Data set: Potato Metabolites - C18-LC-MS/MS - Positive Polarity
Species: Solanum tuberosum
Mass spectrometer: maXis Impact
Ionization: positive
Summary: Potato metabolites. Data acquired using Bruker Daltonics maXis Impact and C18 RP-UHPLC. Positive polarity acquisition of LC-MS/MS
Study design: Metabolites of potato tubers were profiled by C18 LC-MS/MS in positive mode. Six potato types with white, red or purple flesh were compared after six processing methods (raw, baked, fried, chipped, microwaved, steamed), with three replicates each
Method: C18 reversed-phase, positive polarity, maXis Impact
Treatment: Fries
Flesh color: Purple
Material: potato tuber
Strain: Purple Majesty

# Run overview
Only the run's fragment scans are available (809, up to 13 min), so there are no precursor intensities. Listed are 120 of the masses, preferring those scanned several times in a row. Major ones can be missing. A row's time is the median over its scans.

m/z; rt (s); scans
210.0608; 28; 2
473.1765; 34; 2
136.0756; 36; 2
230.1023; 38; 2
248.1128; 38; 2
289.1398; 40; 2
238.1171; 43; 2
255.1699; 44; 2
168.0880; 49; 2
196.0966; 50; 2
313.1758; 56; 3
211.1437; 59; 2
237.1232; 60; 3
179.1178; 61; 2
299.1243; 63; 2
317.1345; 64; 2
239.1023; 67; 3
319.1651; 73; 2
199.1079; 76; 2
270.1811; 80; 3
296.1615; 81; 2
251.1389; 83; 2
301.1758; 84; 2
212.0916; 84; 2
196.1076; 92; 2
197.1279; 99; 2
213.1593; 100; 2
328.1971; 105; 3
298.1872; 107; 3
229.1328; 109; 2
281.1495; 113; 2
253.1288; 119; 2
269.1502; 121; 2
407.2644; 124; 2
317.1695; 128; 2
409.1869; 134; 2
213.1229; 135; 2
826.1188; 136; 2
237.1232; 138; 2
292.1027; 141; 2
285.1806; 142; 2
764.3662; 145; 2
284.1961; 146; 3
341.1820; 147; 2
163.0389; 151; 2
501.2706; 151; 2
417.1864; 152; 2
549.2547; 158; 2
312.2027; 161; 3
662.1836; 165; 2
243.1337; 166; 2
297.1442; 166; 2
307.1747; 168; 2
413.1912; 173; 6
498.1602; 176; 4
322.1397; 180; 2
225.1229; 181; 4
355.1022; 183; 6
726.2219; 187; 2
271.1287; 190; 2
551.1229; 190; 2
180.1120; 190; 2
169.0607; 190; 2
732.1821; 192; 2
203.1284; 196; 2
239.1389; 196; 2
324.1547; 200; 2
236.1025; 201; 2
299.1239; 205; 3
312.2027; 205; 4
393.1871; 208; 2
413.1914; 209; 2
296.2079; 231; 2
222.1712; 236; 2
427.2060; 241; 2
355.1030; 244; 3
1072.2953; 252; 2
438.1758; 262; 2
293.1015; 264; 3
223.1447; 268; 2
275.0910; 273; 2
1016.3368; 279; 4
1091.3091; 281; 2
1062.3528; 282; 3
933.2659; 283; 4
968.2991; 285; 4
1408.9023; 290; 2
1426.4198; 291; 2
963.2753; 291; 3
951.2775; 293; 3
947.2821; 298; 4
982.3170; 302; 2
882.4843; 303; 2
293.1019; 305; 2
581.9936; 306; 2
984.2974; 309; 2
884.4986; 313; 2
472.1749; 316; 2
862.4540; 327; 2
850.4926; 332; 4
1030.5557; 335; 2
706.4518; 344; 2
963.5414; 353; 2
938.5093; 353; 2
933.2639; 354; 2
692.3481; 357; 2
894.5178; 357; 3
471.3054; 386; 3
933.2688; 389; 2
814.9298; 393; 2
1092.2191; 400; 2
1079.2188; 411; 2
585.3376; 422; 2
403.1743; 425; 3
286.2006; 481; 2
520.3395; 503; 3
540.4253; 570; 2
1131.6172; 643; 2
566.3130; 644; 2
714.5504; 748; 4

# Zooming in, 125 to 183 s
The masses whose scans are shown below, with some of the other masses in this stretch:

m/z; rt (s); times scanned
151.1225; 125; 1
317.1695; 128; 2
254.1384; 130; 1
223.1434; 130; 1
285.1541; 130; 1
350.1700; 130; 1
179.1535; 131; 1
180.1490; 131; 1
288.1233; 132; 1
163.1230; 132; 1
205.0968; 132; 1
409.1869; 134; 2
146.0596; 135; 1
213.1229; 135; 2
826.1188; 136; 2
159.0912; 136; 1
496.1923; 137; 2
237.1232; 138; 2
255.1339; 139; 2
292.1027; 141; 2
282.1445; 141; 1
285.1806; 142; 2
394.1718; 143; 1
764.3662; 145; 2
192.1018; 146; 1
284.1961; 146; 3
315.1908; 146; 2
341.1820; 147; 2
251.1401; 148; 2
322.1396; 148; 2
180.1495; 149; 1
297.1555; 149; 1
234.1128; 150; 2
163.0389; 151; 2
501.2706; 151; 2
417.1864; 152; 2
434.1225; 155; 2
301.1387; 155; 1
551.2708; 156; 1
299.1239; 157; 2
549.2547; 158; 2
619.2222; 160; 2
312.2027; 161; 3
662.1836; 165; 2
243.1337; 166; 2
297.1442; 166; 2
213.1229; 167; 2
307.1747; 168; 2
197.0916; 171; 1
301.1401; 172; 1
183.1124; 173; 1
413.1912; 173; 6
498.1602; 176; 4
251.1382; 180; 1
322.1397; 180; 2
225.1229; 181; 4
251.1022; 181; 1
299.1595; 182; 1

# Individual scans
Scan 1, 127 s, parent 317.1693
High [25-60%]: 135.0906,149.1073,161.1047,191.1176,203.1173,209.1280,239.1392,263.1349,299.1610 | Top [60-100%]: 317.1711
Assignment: Likely formula C14H24N2O6 ([M+H]+, ion C14H25N2O6+). Likely class: Diazines.
Annotated peaks: 317.1711: C14H25N2O6+ (precursor); 239.1392: C12H19N2O3+; 209.1280: C11H17N2O2+; 203.1173: C12H15N2O+; 191.1176: C11H15N2O+; 149.1073: C9H13N2+; 135.0906: C8H11N2+

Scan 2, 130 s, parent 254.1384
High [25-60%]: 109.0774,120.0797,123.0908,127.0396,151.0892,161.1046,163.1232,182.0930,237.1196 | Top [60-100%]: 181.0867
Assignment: Best ion formula, uncertain: C13H20NO4+. Some main peaks are unassigned, so the spectrum may be mixed.

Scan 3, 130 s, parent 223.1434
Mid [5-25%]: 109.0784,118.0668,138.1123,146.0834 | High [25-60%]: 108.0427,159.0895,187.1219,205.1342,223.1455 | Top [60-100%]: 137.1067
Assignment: Neutral losses: 2 H2O to 187.1219. Small ions: 137.1067 C8H13N2+.

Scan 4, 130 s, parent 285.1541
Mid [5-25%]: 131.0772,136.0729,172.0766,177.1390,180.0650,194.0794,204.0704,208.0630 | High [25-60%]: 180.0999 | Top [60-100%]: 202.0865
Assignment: Unassigned.

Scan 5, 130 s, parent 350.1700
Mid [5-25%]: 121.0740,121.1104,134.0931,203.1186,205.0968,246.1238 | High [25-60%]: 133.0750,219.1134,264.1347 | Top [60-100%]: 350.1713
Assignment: Small ions: 133.0750 C8H9N2+.

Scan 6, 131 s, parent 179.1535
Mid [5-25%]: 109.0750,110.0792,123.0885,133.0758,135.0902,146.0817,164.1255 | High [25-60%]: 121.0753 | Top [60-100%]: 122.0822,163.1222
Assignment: Likely formula C11H18N2 ([M+H]+, ion C11H19N2+).

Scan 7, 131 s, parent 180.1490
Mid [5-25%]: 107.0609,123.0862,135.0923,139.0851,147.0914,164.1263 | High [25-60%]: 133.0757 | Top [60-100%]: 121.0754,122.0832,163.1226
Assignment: Best ion formula, uncertain: C10H18N3+. Another ion of the same compound would help confirm this.
Annotated peaks: 163.1226: C10H15N2+; 135.0923: C8H11N2+; 122.0832: C7H10N2+•; 121.0754: C7H9N2+; 107.0609: C6H7N2+

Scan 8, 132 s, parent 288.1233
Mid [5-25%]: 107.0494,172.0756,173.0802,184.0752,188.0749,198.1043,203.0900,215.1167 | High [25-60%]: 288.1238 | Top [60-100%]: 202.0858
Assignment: Best ion formula, uncertain: C16H18NO4+.
Annotated peaks: 288.1238: C16H18NO4+ (precursor); 202.0858: C12H12NO2+; 184.0752: C12H10NO+; 172.0756: C11H10NO+; 107.0494: C7H7O+
Candidates for C16H17NO4 [M+H]+, with the chance of each: flexinine, OC1CC2N3CCC2(c2cc4c(cc2C3)OCO4)C2OC12 (15%); something else (85%)

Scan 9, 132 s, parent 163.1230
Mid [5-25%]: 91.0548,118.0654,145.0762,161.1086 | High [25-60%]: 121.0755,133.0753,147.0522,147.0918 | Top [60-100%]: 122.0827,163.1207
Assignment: Neutral losses: C3H6 to 121.0755, C2H7N to 118.0654. Small ions: 147.0918 C9H11N2+, 133.0753 C8H9N2+, 121.0755 C7H9N2+, 118.0654 C8H8N+, 91.0548 C7H7+. Possible markers: 91.0548 (benzyl or tropylium).

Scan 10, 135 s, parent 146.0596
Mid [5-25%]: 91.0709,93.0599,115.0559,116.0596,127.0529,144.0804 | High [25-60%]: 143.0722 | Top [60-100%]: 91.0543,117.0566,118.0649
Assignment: The ion is C9H8NO+. Likely class: Indoles and derivatives. Possibly formed in the source.
Annotated peaks: 118.0649: C8H8N+; 117.0566: C8H7N+•; 91.0543: C7H7+

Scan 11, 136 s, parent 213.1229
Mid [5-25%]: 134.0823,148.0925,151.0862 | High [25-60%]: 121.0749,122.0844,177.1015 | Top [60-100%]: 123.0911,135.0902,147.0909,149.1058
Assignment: Likely formula C10H16N2O3 ([M+H]+, ion C10H17N2O3+). This spectrum alone may not be enough to confirm it.
Annotated peaks: 177.1015: C10H13N2O+; 151.0862: C8H11N2O+; 147.0909: C9H11N2+; 123.0911: C7H11N2+; 122.0844: C7H10N2+•; 121.0749: C7H9N2+
Candidates for C10H16N2O3 [M+H]+, with the chance of each: 4-(5,6-dimethylpyrazin-2-yl)butane-1,2,3-triol, Cc1ncc(CC(O)C(O)CO)nc1C (10%); Cc1cnc(C)c(CC(O)C(O)CO)n1 (in silico) (4%); something else (86%)

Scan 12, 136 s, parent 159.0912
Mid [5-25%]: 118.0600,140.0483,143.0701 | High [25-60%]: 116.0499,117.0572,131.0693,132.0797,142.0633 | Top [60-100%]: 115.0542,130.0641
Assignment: Ranked ion formulas (unconfirmed): C10H11N2+ 0.91. Top candidate: [M+H]+ of C10H10N2. If C10H11N2+: assigned product ions: 132.0797 C9H10N+, 130.0641 C9H8N+, 116.0499 C8H6N+, 115.0542 C9H7+. Neutral losses: NH3 to 142.0633, HCN to 132.0797.

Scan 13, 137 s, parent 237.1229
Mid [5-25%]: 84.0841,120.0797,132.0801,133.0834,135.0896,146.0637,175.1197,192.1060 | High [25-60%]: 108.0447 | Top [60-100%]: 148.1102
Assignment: Best ion formula, uncertain: C12H17N2O3+.

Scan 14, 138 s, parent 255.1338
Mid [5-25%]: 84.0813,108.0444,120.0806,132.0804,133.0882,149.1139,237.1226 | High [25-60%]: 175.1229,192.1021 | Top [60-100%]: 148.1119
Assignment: Likely formula C12H18N2O4 ([M+H]+, ion C12H19N2O4+).
Annotated peaks: 237.1226: C12H17N2O3+; 192.1021: C11H14NO2+; 175.1229: C11H15N2+; 148.1119: C10H14N+; 133.0882: C9H11N+•; 132.0804: C9H10N+; 120.0806: C8H10N+; 108.0444: C6H6NO+; 84.0813: C5H10N+

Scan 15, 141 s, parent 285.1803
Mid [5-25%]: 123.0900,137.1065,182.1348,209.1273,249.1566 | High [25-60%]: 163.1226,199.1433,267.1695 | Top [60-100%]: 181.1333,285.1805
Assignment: The ion is C14H25N2O4+.
Annotated peaks: 285.1805: C14H25N2O4+ (precursor); 267.1695: C14H23N2O3+; 209.1273: C11H17N2O2+; 199.1433: C10H19N2O2+; 181.1333: C10H17N2O+; 163.1226: C10H15N2+; 137.1065: C8H13N2+

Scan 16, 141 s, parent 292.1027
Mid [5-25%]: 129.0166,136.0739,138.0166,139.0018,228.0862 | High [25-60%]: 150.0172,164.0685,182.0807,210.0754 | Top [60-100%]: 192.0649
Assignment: Best ion formula, uncertain: C11H18NO8+. A better scan would help confirm this.
Annotated peaks: 228.0862: C10H14NO5+; 210.0754: C10H12NO4+; 192.0649: C10H10NO3+; 182.0807: C9H12NO3+; 150.0172: C7H4NO3+

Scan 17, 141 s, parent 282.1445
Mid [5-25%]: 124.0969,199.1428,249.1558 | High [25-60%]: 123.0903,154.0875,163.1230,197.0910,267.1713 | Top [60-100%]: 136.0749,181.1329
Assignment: Small ions: 163.1230 C10H15N2+.

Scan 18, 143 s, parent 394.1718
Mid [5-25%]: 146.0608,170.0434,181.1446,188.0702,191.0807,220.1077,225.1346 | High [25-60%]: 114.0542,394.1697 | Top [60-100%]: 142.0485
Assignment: Best ion formula, uncertain: C17H24N5O6+.
Annotated peaks: 394.1697: C17H24N5O6+ (precursor); 225.1346: C10H17N4O2+; 220.1077: C11H14N3O2+; 191.0807: C10H11N2O2+; 188.0702: C11H10NO2+; 181.1446: C9H17N4+; 142.0485: C4H6N4O2+•; 114.0542: C5H8NO2+

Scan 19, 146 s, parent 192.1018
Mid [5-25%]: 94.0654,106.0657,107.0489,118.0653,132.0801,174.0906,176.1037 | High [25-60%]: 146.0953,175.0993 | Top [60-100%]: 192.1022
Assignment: The ion is C11H14NO2+.
Annotated peaks: 192.1022: C11H14NO2+ (precursor); 175.0993: C11H13NO+•; 174.0906: C11H12NO+; 146.0953: C10H12N+; 132.0801: C9H10N+; 118.0653: C8H8N+; 107.0489: C7H7O+; 106.0657: C7H8N+; 94.0654: C6H8N+

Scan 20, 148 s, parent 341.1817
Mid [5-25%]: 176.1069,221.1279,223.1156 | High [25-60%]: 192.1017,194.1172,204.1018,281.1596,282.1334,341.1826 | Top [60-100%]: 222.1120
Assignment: Ranked ion formulas (unconfirmed): C15H25N4O5+ 0.21. Neutral losses: C2H4O2 to 281.1596.

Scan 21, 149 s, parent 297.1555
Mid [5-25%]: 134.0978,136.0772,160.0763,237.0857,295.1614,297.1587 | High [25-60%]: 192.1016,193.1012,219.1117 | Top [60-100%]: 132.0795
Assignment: Unknown.

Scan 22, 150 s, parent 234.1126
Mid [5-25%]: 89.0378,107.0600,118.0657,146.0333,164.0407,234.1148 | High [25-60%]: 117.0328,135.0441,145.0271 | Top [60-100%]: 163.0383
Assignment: Likely formula C13H15NO3 ([M+H]+, ion C13H16NO3+).
Annotated peaks: 163.0383: C9H7O3+; 145.0271: C9H5O2+; 135.0441: C8H7O2+; 118.0657: C8H8N+; 117.0328: C8H5O+; 89.0378: C7H5+
Candidates for C13H15NO3 [M+H]+, with the chance of each: 3-(3,4-dihydroxyphenyl)-1-pyrrolidin-1-ylprop-2-en-1-one, O=C(C=Cc1ccc(O)c(O)c1)N1CCCC1 (15%); something else (85%)

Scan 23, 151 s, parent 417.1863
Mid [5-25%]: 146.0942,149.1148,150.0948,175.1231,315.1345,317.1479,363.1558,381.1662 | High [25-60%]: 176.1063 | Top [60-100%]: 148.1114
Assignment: Ranked ion formulas (unconfirmed): C18H29N2O9+ 0.37. Small ions: 148.1114 C10H14N+.

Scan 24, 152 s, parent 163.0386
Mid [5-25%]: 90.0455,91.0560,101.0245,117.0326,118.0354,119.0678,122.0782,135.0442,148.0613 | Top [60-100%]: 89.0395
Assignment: The ion is C9H7O3+.

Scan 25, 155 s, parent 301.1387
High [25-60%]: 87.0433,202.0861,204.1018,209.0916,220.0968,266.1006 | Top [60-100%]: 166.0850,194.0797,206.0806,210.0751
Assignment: Ranked ion formulas (unconfirmed): C13H21N2O6+ 0.43. Neutral losses: H2O + NH3 to 266.1006, C3H9NO2 to 210.0751. Small ions: 87.0433 C4H7O2+.

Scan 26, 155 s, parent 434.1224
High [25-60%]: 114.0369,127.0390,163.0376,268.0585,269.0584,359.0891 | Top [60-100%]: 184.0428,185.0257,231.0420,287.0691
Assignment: Likely formula C16H23N3O9S ([M+H]+, ion C16H24N3O9S+). Likely class: Carboxylic acids and derivatives.
Annotated peaks: 359.0891: C14H19N2O7S+; 287.0691: C11H15N2O5S+; 269.0584: C11H13N2O4S+; 185.0257: C8H9O3S+; 184.0428: C8H10NO2S+; 127.0390: C6H7O3+; 114.0369: C5H8NS+

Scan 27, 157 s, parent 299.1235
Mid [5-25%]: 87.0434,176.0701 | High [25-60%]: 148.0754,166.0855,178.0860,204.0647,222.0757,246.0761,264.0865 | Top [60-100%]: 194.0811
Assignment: Best ion formula, uncertain: C13H19N2O6+.
Annotated peaks: 264.0865: C13H14NO5+; 246.0761: C13H12NO4+; 222.0757: C11H12NO4+; 204.0647: C11H10NO3+; 194.0811: C10H12NO3+; 178.0860: C10H12NO2+; 176.0701: C10H10NO2+; 166.0855: C9H12NO2+; 148.0754: C9H10NO+; 87.0434: C4H7O2+

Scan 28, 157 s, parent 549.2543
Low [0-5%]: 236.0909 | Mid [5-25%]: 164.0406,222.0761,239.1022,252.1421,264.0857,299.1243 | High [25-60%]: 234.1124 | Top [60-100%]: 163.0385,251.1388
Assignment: Likely formula C26H36N4O9 ([M+H]+, ion C26H37N4O9+).
Annotated peaks: 299.1243: C13H19N2O6+; 264.0857: C13H14NO5+; 251.1388: C13H19N2O3+; 239.1022: C11H15N2O4+; 236.0909: C12H14NO4+; 234.1124: C13H16NO3+; 222.0761: C11H12NO4+; 163.0385: C9H7O3+

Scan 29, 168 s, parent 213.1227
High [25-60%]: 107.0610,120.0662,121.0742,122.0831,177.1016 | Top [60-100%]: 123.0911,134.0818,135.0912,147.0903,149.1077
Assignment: Best ion formula, uncertain: C10H17N2O3+. Another ion of the same compound would help confirm this.
Annotated peaks: 177.1016: C10H13N2O+; 149.1077: C9H13N2+; 147.0903: C9H11N2+; 135.0912: C8H11N2+; 123.0911: C7H11N2+; 122.0831: C7H10N2+•; 120.0662: C4H10NO3+; 107.0610: C6H7N2+

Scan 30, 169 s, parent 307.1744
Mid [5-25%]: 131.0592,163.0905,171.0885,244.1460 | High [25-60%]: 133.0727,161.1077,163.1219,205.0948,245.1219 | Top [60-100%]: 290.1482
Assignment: Neutral losses: NH3 to 290.1482. Small ions: 163.1219 C10H15N2+.

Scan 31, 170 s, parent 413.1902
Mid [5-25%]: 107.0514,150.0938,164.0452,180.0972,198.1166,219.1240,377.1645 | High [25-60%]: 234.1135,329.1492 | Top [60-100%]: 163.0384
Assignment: Likely formula C19H28N2O8 ([M+H]+, ion C19H29N2O8+). A better scan would help confirm this.
Annotated peaks: 329.1492: C18H21N2O4+; 234.1135: C16H14N2+•; 219.1240: C13H17NO2+•; 163.0384: C9H7O3+
Candidates for C19H28N2O8 [M+H]+, with the chance of each: O=C(C=Cc1ccc(O)c(O)c1)NCCCCNCC(=O)C(O)C(O)C(O)CO (in silico) (12%); something else (88%)

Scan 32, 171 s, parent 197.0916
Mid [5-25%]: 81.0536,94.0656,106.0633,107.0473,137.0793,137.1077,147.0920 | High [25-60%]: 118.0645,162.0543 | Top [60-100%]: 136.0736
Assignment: Likely formula C9H12N2O3 ([M+H]+, ion C9H13N2O3+).

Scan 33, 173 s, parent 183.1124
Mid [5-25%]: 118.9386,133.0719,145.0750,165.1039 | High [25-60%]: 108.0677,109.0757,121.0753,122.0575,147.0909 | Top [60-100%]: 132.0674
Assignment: Likely formula C9H14N2O2 ([M+H]+, ion C9H15N2O2+). Likely class: Diazines.
Annotated peaks: 147.0909: C9H11N2+; 132.0674: C8H8N2+•; 121.0753: C7H9N2+; 109.0757: C6H9N2+; 108.0677: C6H8N2+•

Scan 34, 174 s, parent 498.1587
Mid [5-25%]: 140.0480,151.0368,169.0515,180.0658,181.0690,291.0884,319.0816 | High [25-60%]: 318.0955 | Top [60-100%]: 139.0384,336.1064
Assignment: Likely formula C22H27NO12 ([M+H]+, ion C22H28NO12+). Likely class: Flavonoids.
Annotated peaks: 336.1064: C16H18NO7+; 319.0816: C16H15O7+; 318.0955: C16H16NO6+; 180.0658: C9H10NO3+; 169.0515: C11H7NO+•; 139.0384: C7H7O3+

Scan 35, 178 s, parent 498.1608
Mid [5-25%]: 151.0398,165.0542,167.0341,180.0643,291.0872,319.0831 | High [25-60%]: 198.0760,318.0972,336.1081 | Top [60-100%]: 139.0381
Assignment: Likely formula C22H27NO12 ([M+H]+, ion C22H28NO12+). Likely class: Flavonoids.
Annotated peaks: 336.1081: C16H18NO7+; 319.0831: C19H13NO4+•; 318.0972: C16H16NO6+; 198.0760: C9H12NO4+; 180.0643: C9H10NO3+; 167.0341: C8H7O4+; 165.0542: C9H9O3+; 139.0381: C7H7O3+

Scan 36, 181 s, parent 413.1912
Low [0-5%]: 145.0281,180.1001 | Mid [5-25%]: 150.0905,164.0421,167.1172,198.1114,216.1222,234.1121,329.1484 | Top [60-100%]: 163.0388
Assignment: Likely formula C19H28N2O8 ([M+H]+, ion C19H29N2O8+).
Annotated peaks: 329.1484: C18H21N2O4+; 234.1121: C13H16NO3+; 216.1222: C10H18NO4+; 198.1114: C10H16NO3+; 167.1172: C9H15N2O+; 163.0388: C9H7O3+; 150.0905: C9H12NO+; 145.0281: C9H5O2+
Candidates for C19H28N2O8 [M+H]+, with the chance of each: O=C(C=Cc1ccc(O)c(O)c1)NCCCCNCC(=O)C(O)C(O)C(O)CO (in silico) (17%); something else (83%)

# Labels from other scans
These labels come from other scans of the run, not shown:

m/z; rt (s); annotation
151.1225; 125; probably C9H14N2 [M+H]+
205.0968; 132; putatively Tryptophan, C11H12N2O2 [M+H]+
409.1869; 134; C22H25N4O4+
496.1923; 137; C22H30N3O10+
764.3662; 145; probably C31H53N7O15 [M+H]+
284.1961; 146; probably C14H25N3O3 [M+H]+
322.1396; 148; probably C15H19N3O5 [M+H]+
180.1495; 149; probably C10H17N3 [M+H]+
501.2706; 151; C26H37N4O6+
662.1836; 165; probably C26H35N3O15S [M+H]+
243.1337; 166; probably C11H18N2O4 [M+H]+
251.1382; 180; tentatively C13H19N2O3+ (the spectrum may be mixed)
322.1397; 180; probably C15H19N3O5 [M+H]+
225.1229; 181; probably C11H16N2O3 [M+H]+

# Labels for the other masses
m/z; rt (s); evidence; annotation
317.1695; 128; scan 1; probably C14H24N2O6 [M+H]+
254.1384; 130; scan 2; tentatively C13H20NO4+ (the spectrum may be mixed)
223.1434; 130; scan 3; unknown
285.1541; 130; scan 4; unknown
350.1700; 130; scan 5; unknown
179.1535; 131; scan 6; probably C11H18N2 [M+H]+
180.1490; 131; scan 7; tentatively C10H18N3+
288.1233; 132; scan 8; tentatively C16H18NO4+
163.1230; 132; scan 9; unknown
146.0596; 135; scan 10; C9H8NO+
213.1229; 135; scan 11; probably C10H16N2O3 [M+H]+
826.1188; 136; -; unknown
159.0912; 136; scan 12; unknown
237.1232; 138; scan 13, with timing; probably [M+H-H2O]+ of the molecule that gives 255.1339 (C12H18N2O4)
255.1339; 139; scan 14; probably C12H18N2O4 [M+H]+
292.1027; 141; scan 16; tentatively C11H18NO8+
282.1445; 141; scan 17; unknown
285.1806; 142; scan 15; C14H25N2O4+
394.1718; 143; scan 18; tentatively C17H24N5O6+
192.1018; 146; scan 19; C11H14NO2+
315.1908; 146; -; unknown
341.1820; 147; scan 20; unknown
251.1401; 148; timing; probably [M+NH4]+ of the molecule that gives 234.1128 (C13H15NO3)
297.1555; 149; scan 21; unknown
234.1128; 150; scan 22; probably C13H15NO3 [M+H]+
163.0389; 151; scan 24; probably C9H7O3+
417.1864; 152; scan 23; unknown
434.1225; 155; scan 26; probably C16H23N3O9S [M+H]+
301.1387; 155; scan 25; unknown
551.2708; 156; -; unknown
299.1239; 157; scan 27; tentatively C13H19N2O6+
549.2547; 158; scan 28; probably C26H36N4O9 [M+H]+
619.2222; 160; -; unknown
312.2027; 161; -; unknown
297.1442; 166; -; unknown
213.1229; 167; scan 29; tentatively C10H17N2O3+
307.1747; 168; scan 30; unknown
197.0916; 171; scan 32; probably C9H12N2O3 [M+H]+
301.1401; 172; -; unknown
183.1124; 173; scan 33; probably C9H14N2O2 [M+H]+
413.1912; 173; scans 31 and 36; probably C19H28N2O8 [M+H]+
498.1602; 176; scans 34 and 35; probably C22H27NO12 [M+H]+
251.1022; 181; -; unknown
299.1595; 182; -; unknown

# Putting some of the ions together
- At 139 s, 2 masses probably come from one molecule, C12H18N2O4: 255.1339 [M+H]+ and 237.1232 [M+H-H2O]+.
- At 150 s, 2 masses probably come from one molecule, C13H15NO3: 234.1128 [M+H]+ and 251.1401 [M+NH4]+.